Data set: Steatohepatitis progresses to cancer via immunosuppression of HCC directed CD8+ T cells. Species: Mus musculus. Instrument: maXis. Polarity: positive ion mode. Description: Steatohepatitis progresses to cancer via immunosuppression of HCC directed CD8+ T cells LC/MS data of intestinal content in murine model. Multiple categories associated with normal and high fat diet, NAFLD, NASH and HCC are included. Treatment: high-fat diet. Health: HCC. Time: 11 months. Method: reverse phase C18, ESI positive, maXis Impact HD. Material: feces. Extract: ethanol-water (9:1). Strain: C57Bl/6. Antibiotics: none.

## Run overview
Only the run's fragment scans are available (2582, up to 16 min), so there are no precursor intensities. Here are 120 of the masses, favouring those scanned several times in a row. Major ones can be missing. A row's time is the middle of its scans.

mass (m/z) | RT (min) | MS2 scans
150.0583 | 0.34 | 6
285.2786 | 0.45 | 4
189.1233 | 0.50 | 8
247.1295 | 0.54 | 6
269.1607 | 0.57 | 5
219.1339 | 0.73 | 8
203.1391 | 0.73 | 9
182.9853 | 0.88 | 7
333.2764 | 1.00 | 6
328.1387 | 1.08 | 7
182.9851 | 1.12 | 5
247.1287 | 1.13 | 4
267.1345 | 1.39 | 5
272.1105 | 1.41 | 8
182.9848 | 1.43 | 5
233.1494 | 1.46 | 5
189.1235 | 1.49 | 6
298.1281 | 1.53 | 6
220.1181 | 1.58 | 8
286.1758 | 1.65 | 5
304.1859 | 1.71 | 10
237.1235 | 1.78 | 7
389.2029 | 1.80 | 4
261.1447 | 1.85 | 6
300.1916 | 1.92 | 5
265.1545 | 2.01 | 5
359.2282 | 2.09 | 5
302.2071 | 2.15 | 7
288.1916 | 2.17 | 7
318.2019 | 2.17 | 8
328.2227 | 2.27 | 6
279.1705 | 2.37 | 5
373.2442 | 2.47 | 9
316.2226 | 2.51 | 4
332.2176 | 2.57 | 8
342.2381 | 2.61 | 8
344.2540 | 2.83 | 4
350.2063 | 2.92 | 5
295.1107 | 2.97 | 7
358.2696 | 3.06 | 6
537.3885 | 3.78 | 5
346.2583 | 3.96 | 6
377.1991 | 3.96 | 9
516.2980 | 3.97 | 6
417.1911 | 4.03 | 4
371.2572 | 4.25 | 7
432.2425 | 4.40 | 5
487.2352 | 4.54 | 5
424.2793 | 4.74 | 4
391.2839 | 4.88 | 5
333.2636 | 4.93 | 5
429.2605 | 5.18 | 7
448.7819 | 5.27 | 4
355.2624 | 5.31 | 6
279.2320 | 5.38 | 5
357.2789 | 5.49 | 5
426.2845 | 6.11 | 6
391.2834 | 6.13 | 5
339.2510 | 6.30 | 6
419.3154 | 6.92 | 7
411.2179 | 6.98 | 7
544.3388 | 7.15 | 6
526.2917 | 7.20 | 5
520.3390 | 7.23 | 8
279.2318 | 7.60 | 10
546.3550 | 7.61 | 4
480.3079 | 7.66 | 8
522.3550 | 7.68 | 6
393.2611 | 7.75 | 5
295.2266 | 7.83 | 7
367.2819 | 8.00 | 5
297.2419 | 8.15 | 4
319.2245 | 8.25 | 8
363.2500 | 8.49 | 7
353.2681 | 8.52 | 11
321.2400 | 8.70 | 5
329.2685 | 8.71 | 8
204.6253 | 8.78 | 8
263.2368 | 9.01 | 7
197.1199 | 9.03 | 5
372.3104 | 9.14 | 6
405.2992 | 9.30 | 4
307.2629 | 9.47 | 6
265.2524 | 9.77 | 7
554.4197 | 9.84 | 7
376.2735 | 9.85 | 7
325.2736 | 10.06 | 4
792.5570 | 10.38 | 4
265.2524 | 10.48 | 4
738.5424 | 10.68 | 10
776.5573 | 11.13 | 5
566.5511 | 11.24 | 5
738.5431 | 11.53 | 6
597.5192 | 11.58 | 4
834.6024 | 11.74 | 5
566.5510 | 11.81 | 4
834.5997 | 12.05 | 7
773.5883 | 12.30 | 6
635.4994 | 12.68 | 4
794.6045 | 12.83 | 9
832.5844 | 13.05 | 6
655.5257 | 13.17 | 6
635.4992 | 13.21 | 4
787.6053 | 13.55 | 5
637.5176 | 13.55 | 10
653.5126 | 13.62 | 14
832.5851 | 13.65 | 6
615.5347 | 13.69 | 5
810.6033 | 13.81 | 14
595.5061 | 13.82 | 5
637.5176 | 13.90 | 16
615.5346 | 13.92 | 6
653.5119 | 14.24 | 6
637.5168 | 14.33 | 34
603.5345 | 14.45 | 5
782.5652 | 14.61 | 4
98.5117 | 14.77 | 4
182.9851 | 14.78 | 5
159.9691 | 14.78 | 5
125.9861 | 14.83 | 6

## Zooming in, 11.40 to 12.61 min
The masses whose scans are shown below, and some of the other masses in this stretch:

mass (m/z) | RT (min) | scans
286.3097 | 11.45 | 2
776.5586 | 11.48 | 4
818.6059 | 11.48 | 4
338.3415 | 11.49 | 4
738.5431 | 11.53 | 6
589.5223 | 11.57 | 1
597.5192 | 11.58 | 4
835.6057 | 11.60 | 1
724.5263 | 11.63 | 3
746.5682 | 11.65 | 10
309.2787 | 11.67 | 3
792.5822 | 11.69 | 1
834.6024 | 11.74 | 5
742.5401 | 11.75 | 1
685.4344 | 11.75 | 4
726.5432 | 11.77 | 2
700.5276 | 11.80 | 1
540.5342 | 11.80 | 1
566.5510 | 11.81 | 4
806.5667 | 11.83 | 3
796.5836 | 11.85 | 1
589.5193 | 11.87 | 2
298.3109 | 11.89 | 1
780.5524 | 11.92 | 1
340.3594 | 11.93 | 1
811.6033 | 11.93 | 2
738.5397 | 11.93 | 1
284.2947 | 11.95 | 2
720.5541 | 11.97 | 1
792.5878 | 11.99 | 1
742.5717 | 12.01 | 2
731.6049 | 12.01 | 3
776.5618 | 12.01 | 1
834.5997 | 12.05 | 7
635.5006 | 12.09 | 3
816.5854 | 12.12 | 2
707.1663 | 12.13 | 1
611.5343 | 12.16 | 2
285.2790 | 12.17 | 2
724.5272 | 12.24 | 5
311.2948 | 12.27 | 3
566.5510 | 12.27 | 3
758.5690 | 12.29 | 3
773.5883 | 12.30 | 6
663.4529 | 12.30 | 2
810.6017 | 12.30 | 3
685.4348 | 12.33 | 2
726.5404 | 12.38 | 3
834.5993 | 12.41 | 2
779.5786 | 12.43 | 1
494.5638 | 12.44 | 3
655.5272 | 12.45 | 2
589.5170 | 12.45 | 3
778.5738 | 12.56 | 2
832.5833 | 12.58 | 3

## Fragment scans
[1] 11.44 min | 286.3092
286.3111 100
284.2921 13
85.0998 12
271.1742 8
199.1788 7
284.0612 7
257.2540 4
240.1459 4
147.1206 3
Tentative composition C18H40NO+. A better scan would help confirm this.

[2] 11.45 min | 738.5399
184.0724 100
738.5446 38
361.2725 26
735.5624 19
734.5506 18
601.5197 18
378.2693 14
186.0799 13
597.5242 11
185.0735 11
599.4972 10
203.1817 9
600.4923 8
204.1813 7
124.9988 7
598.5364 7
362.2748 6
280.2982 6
Tentative composition C42H77NO7P+. A better scan would help confirm this. (p = 0.73).
Annotated peaks:
738.5446 = C42H77NO7P+ precursor
601.5197 = C39H69O4+
597.5242 = C40H69O3+
361.2725 = C23H37O3+
184.0724 = C5H15NO4P+
124.9988 = C2H6O4P+

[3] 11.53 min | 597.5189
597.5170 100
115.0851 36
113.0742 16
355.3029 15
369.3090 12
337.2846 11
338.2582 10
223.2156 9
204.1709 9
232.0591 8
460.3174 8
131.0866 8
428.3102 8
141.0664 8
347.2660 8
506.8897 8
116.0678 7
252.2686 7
Tentative composition C35H69N2O5+. A better scan would help confirm this.

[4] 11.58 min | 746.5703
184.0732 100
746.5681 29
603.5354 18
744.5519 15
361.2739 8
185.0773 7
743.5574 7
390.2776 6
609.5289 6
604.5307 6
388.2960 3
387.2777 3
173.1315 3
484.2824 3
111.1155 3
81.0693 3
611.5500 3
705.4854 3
Ion C41H81NO8P+, likely [M+H]+ of C41H80NO8P; structure open. (p = 0.82).
Annotated peaks:
746.5681 = C41H81NO8P+ precursor
604.5307 = C38H70NO4+
603.5354 = C39H71O4+
361.2739 = C23H37O3+
184.0732 = C5H15NO4P+

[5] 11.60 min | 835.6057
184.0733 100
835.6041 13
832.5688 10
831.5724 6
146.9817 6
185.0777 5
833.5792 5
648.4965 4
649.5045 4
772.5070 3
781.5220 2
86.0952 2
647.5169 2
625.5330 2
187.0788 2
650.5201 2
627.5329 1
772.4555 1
A weak lead: PC 40:6, C48H84NO8P, [M+H]+. The selected precursor is its M+1 isotope peak. (p = 0.63)

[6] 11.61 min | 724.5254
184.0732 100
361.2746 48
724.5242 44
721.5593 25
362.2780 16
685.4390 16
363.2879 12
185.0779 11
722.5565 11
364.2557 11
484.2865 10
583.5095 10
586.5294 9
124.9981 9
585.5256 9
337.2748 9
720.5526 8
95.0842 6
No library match. Formula candidates: C43H70N3O6+, score 0.09.

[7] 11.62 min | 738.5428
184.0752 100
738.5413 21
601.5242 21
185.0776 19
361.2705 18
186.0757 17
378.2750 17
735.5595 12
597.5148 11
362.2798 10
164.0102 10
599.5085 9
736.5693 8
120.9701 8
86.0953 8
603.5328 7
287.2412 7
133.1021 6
Probably PC O-34:5, C42H76NO7P, as [M+H]+. (p = 0.75).
Annotated peaks:
738.5413 = C42H77NO7P+ precursor
603.5328 = C39H71O4+
378.2750 = C19H41NO4P+
362.2798 = C23H38O3+•
186.0757 = C8H12NO4+
184.0752 = C12H10NO+
164.0102 = C4H7NO4P+

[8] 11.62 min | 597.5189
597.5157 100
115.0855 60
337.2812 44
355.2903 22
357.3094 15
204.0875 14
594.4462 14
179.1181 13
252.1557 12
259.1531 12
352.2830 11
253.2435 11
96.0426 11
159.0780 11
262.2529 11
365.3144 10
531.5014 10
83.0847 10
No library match. Formula: undetermined.

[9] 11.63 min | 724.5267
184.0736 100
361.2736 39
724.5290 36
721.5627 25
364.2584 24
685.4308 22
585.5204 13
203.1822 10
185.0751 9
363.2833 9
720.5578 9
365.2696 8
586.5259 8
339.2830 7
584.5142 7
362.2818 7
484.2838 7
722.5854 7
Tentative composition C39H76NNaO7P+. Another ion of the same compound would help confirm this. (p = 0.77).
Annotated peaks:
724.5290 = C39H76NNaO7P+ precursor
585.5204 = C37H70NaO3+
365.2696 = C22H37O4+
361.2736 = C23H37O3+

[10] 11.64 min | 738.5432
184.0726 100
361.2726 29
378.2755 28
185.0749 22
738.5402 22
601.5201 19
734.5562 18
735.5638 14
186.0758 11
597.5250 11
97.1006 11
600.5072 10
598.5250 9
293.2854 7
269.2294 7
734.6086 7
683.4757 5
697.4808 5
Tentative composition C42H77NO7P+. (p = 0.83).
Annotated peaks:
738.5402 = C42H77NO7P+ precursor
601.5201 = C39H69O4+
597.5250 = C40H69O3+
378.2755 = C19H41NO4P+
361.2726 = C23H37O3+
184.0726 = C5H15NO4P+
97.1006 = C7H13+

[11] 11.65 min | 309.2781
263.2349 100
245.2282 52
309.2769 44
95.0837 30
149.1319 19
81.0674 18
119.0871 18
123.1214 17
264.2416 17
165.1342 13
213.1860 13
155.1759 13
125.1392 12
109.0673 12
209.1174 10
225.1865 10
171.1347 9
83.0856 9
Composition C20H37O2+; not identified further.

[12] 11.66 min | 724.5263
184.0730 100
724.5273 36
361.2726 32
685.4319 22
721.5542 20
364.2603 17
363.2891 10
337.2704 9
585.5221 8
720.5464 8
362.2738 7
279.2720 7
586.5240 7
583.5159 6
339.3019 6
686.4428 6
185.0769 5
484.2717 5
Tentative composition C39H76NNaO7P+. Another ion of the same compound would help confirm this. (p = 0.71).
Annotated peaks:
724.5273 = C39H76NNaO7P+ precursor
585.5221 = C37H70NaO3+
363.2891 = C23H39O3+
361.2726 = C23H37O3+
337.2704 = C19H38NaO3+

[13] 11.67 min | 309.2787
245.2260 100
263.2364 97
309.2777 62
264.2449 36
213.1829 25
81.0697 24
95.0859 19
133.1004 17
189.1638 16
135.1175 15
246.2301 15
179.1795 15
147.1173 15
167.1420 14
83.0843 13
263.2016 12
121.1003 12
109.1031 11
Ion C20H37O2+, likely [M+H]+ of C20H36O2; structure open. (p = 0.83). Class: Fatty Acyls.
Annotated peaks:
309.2777 = C20H37O2+ precursor
263.2364 = C18H31O+ (loss of C2H6O)
245.2260 = C18H29+
179.1795 = C13H23+
167.1420 = C11H19O+
147.1173 = C11H15+
135.1175 = C10H15+
133.1004 = C10H13+
121.1003 = C9H13+
95.0859 = C7H11+
81.0697 = C6H9+

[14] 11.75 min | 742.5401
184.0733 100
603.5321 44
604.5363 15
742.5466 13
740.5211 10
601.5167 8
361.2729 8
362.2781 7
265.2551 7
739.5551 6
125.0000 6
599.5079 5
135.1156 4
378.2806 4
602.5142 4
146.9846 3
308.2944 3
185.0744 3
Tentative composition C41H77NO8P+. (p = 0.57).
Annotated peaks:
603.5321 = C39H71O4+
601.5167 = C39H69O4+
361.2729 = C23H37O3+
184.0733 = C5H15NO4P+
125.0000 = C2H6O4P+

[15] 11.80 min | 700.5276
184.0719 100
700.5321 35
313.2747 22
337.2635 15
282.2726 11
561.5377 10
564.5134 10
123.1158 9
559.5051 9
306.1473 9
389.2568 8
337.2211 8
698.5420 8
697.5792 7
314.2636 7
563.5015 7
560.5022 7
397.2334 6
Tentative composition C39H75NO7P+. (p = 0.83).
Annotated peaks:
700.5321 = C39H75NO7P+ precursor
563.5015 = C36H67O4+
560.5022 = C36H66NO3+
397.2334 = C18H38O7P+
123.1158 = C9H15+

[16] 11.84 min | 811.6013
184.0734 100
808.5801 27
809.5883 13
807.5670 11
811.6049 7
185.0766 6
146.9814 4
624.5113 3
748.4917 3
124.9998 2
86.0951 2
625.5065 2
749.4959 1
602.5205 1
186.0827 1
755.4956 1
Probably PC 38:4, C46H84NO8P, as [M+H]+. The selected precursor is its M+1 isotope peak. (p = 0.73)

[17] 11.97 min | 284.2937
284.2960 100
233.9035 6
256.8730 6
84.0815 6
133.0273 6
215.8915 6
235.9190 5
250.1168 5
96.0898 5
Tentative composition C18H38NO+. A better scan would help confirm this.

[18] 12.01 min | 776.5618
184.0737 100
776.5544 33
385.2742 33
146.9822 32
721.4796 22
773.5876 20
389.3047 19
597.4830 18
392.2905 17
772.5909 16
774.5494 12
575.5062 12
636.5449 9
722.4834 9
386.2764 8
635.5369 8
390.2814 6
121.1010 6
Tentative composition C45H79NO7P+. (p = 0.84). Class: Glycerophospholipids. A better scan would help confirm this.
Annotated peaks:
597.4830 = C32H70O7P+
575.5062 = C40H65NO+•
392.2905 = C20H43NO4P+
389.3047 = C25H41O3+
385.2742 = C25H37O3+
184.0737 = C5H15NO4P+
121.1010 = C9H13+

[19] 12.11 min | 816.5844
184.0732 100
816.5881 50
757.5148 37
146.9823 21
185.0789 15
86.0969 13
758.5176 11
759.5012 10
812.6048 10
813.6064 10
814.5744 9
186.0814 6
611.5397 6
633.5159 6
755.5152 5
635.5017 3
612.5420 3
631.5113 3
Tentative composition C46H84NNaO7P+. (p = 0.77). Class: Glycerophospholipids.
Annotated peaks:
816.5881 = C46H84NNaO7P+ precursor
757.5148 = C43H75NaO7P+ (loss of C3H9N)
611.5397 = C41H71O3+
146.9823 = C2H5NaO4P+
86.0969 = C5H12N+

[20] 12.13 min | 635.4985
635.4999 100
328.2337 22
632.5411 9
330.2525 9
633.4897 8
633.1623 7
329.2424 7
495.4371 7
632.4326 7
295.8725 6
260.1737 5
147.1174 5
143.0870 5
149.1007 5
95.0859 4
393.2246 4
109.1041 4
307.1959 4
Tentative composition C40H68NaO4+. A better scan would help confirm this.

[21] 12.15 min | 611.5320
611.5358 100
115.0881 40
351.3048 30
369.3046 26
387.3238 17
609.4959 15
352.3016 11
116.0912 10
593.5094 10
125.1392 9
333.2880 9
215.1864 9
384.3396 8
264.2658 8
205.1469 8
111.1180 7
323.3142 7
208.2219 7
Tentative composition C36H71N2O5+. A better scan would help confirm this. Much of the strong signal is not assigned to this ion.

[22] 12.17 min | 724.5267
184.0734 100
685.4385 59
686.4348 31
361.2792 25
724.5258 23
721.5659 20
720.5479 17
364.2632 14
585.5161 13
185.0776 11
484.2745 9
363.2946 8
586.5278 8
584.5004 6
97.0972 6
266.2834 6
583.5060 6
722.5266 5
Tentative composition C41H75NO7P+.

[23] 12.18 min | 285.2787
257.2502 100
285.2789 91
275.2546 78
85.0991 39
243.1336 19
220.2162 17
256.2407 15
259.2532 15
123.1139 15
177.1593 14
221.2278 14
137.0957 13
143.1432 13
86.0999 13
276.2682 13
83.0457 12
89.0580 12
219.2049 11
Composition C18H37O2+; not identified further. Much of the strong signal is not assigned to this ion.

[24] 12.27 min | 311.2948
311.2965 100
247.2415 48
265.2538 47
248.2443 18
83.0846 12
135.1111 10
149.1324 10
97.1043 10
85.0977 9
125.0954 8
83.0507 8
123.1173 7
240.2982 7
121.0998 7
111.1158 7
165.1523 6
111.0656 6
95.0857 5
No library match. Formula: undetermined. Precursor loses C2H6O to 265.2538. Fragments with one fitting formula: 123.1173 C9H15+, 95.0857 C7H11+.

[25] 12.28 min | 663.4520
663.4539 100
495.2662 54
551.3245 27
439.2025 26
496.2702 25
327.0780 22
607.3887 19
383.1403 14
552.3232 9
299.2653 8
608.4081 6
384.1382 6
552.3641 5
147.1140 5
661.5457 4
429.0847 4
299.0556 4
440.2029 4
[M+H]+ of C42H63O4P, probably Tris(2,4-di-tert-butylphenyl)phosphate, CC(C)(C)c1ccc(OP(=O)(Oc2ccc(C(C)(C)C)cc2C(C)(C)C)Oc2ccc(C(C)(C)C)cc2C(C)(C)C)c(C(C)(C)C)c1. (p = 0.79).
Chance of each structure for C42H63O4P [M+H]+:
Tris(2,4-di-tert-butylphenyl)phosphate, CC(C)(C)c1ccc(OP(=O)(Oc2ccc(C(C)(C)C)cc2C(C)(C)C)Oc2ccc(C(C)(C)C)cc2C(C)(C)C)c(C(C)(C)C)c1, p=0.79
not listed, p=0.21
Annotated peaks:
663.4539 = C42H64O4P+ precursor
607.3887 = C38H56O4P+ (loss of C4H8)
495.2662 = C30H40O4P+
439.2025 = C26H32O4P+
383.1403 = C22H24O4P+
327.0780 = C18H16O4P+

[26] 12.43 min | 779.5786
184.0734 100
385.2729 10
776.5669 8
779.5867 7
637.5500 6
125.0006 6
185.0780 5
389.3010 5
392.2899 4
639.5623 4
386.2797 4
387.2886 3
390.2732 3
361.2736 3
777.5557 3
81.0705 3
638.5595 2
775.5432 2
Ion C45H81NO7P+, likely [M+H]+ of C45H80NO7P; structure open. (p = 0.71) Class: Glycerophospholipids. The selected precursor is its M+1 isotope peak.

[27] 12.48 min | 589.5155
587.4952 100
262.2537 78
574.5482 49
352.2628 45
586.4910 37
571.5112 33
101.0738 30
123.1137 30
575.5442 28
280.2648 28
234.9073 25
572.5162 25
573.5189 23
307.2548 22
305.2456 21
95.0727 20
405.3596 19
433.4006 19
Tentative composition C38H69O4+. A better scan would help confirm this.

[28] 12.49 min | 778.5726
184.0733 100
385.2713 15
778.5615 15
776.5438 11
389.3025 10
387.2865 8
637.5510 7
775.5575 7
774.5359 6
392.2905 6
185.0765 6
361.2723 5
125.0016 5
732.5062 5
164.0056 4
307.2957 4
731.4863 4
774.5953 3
Tentative composition C45H81NO7P+. (p = 0.69).
Annotated peaks:
392.2905 = C20H43NO4P+
385.2713 = C18H42O6P+
361.2723 = C23H37O3+
184.0733 = C5H15NO4P+

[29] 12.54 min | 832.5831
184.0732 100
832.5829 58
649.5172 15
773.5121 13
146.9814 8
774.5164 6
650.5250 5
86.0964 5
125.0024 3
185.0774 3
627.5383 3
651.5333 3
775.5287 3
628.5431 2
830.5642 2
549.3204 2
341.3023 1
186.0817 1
Tentative composition C46H84NNaO8P+. (p = 0.61).
Annotated peaks:
832.5829 = C46H84NNaO8P+ precursor
146.9814 = C2H5NaO4P+
86.0964 = C5H12N+

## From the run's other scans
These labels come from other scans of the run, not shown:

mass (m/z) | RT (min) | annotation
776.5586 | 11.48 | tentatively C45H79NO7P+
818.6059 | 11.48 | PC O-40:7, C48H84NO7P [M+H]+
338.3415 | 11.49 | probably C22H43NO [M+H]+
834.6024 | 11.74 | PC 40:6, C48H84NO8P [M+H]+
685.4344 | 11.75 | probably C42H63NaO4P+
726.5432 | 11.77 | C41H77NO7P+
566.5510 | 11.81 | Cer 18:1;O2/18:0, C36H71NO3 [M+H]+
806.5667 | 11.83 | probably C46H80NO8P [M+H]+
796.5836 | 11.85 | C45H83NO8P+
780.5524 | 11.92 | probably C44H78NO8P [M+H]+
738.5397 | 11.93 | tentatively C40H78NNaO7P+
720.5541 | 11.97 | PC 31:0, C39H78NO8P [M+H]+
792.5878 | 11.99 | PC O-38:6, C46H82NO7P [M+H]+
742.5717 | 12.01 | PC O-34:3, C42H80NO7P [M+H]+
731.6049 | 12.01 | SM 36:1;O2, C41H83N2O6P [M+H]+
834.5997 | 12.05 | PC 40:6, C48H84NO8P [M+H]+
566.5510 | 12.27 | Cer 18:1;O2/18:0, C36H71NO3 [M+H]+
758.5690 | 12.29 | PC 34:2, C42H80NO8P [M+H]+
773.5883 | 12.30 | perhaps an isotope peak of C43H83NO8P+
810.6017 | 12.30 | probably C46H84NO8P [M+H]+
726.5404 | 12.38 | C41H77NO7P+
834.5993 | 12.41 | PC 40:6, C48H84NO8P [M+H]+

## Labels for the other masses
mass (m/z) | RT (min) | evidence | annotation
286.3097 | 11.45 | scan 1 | tentatively C18H40NO+
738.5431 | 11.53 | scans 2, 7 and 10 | likely PC O-34:5, C42H76NO7P [M+H]+
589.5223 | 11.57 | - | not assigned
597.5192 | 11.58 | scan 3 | tentatively C35H69N2O5+
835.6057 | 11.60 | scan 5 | perhaps an isotope peak of C48H85NO8P+
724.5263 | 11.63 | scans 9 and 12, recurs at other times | tentatively C39H76NNaO7P+ (perhaps background, or a peak's tail)
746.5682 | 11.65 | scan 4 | probably C41H80NO8P [M+H]+
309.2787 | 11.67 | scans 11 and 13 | probably C20H36O2 [M+H]+
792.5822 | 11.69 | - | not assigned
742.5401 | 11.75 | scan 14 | tentatively C41H77NO8P+
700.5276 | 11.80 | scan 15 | tentatively C39H75NO7P+
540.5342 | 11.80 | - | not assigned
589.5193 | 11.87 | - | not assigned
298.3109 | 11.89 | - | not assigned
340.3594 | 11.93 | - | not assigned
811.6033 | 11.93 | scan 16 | perhaps an isotope peak of C46H85NO8P+
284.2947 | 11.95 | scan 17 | tentatively C18H38NO+
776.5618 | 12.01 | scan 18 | tentatively C45H79NO7P+
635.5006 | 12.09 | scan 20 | tentatively C40H68NaO4+
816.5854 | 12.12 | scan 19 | tentatively C46H84NNaO7P+
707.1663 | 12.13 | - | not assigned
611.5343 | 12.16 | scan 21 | tentatively C36H71N2O5+ (the spectrum may be mixed)
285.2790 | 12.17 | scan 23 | probably C18H37O2+ (the spectrum may be mixed)
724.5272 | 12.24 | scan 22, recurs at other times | tentatively C41H75NO7P+ (perhaps background, or a peak's tail)
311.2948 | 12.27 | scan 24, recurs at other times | not assigned (perhaps background, or a peak's tail)
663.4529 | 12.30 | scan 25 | likely Tris(2,4-di-tert-butylphenyl)phosphate, C42H63O4P [M+H]+, usually a lab contaminant
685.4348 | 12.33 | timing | probably [M+Na]+ of the molecule that gives 663.4529 (likely Tris(2,4-di-tert-butylphenyl)phosphate), usually a lab contaminant
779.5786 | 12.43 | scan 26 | perhaps an isotope peak of C45H81NO7P+
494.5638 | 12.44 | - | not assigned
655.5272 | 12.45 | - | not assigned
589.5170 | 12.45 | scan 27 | tentatively C38H69O4+
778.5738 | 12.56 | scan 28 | tentatively C45H81NO7P+
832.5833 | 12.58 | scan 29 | tentatively C46H84NNaO8P+

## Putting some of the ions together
- At 12.30 min, 2 masses probably come from one molecule, likely Tris(2,4-di-tert-butylphenyl)phosphate (C42H63O4P), usually a lab contaminant: 663.4529 [M+H]+ and 685.4348 [M+Na]+.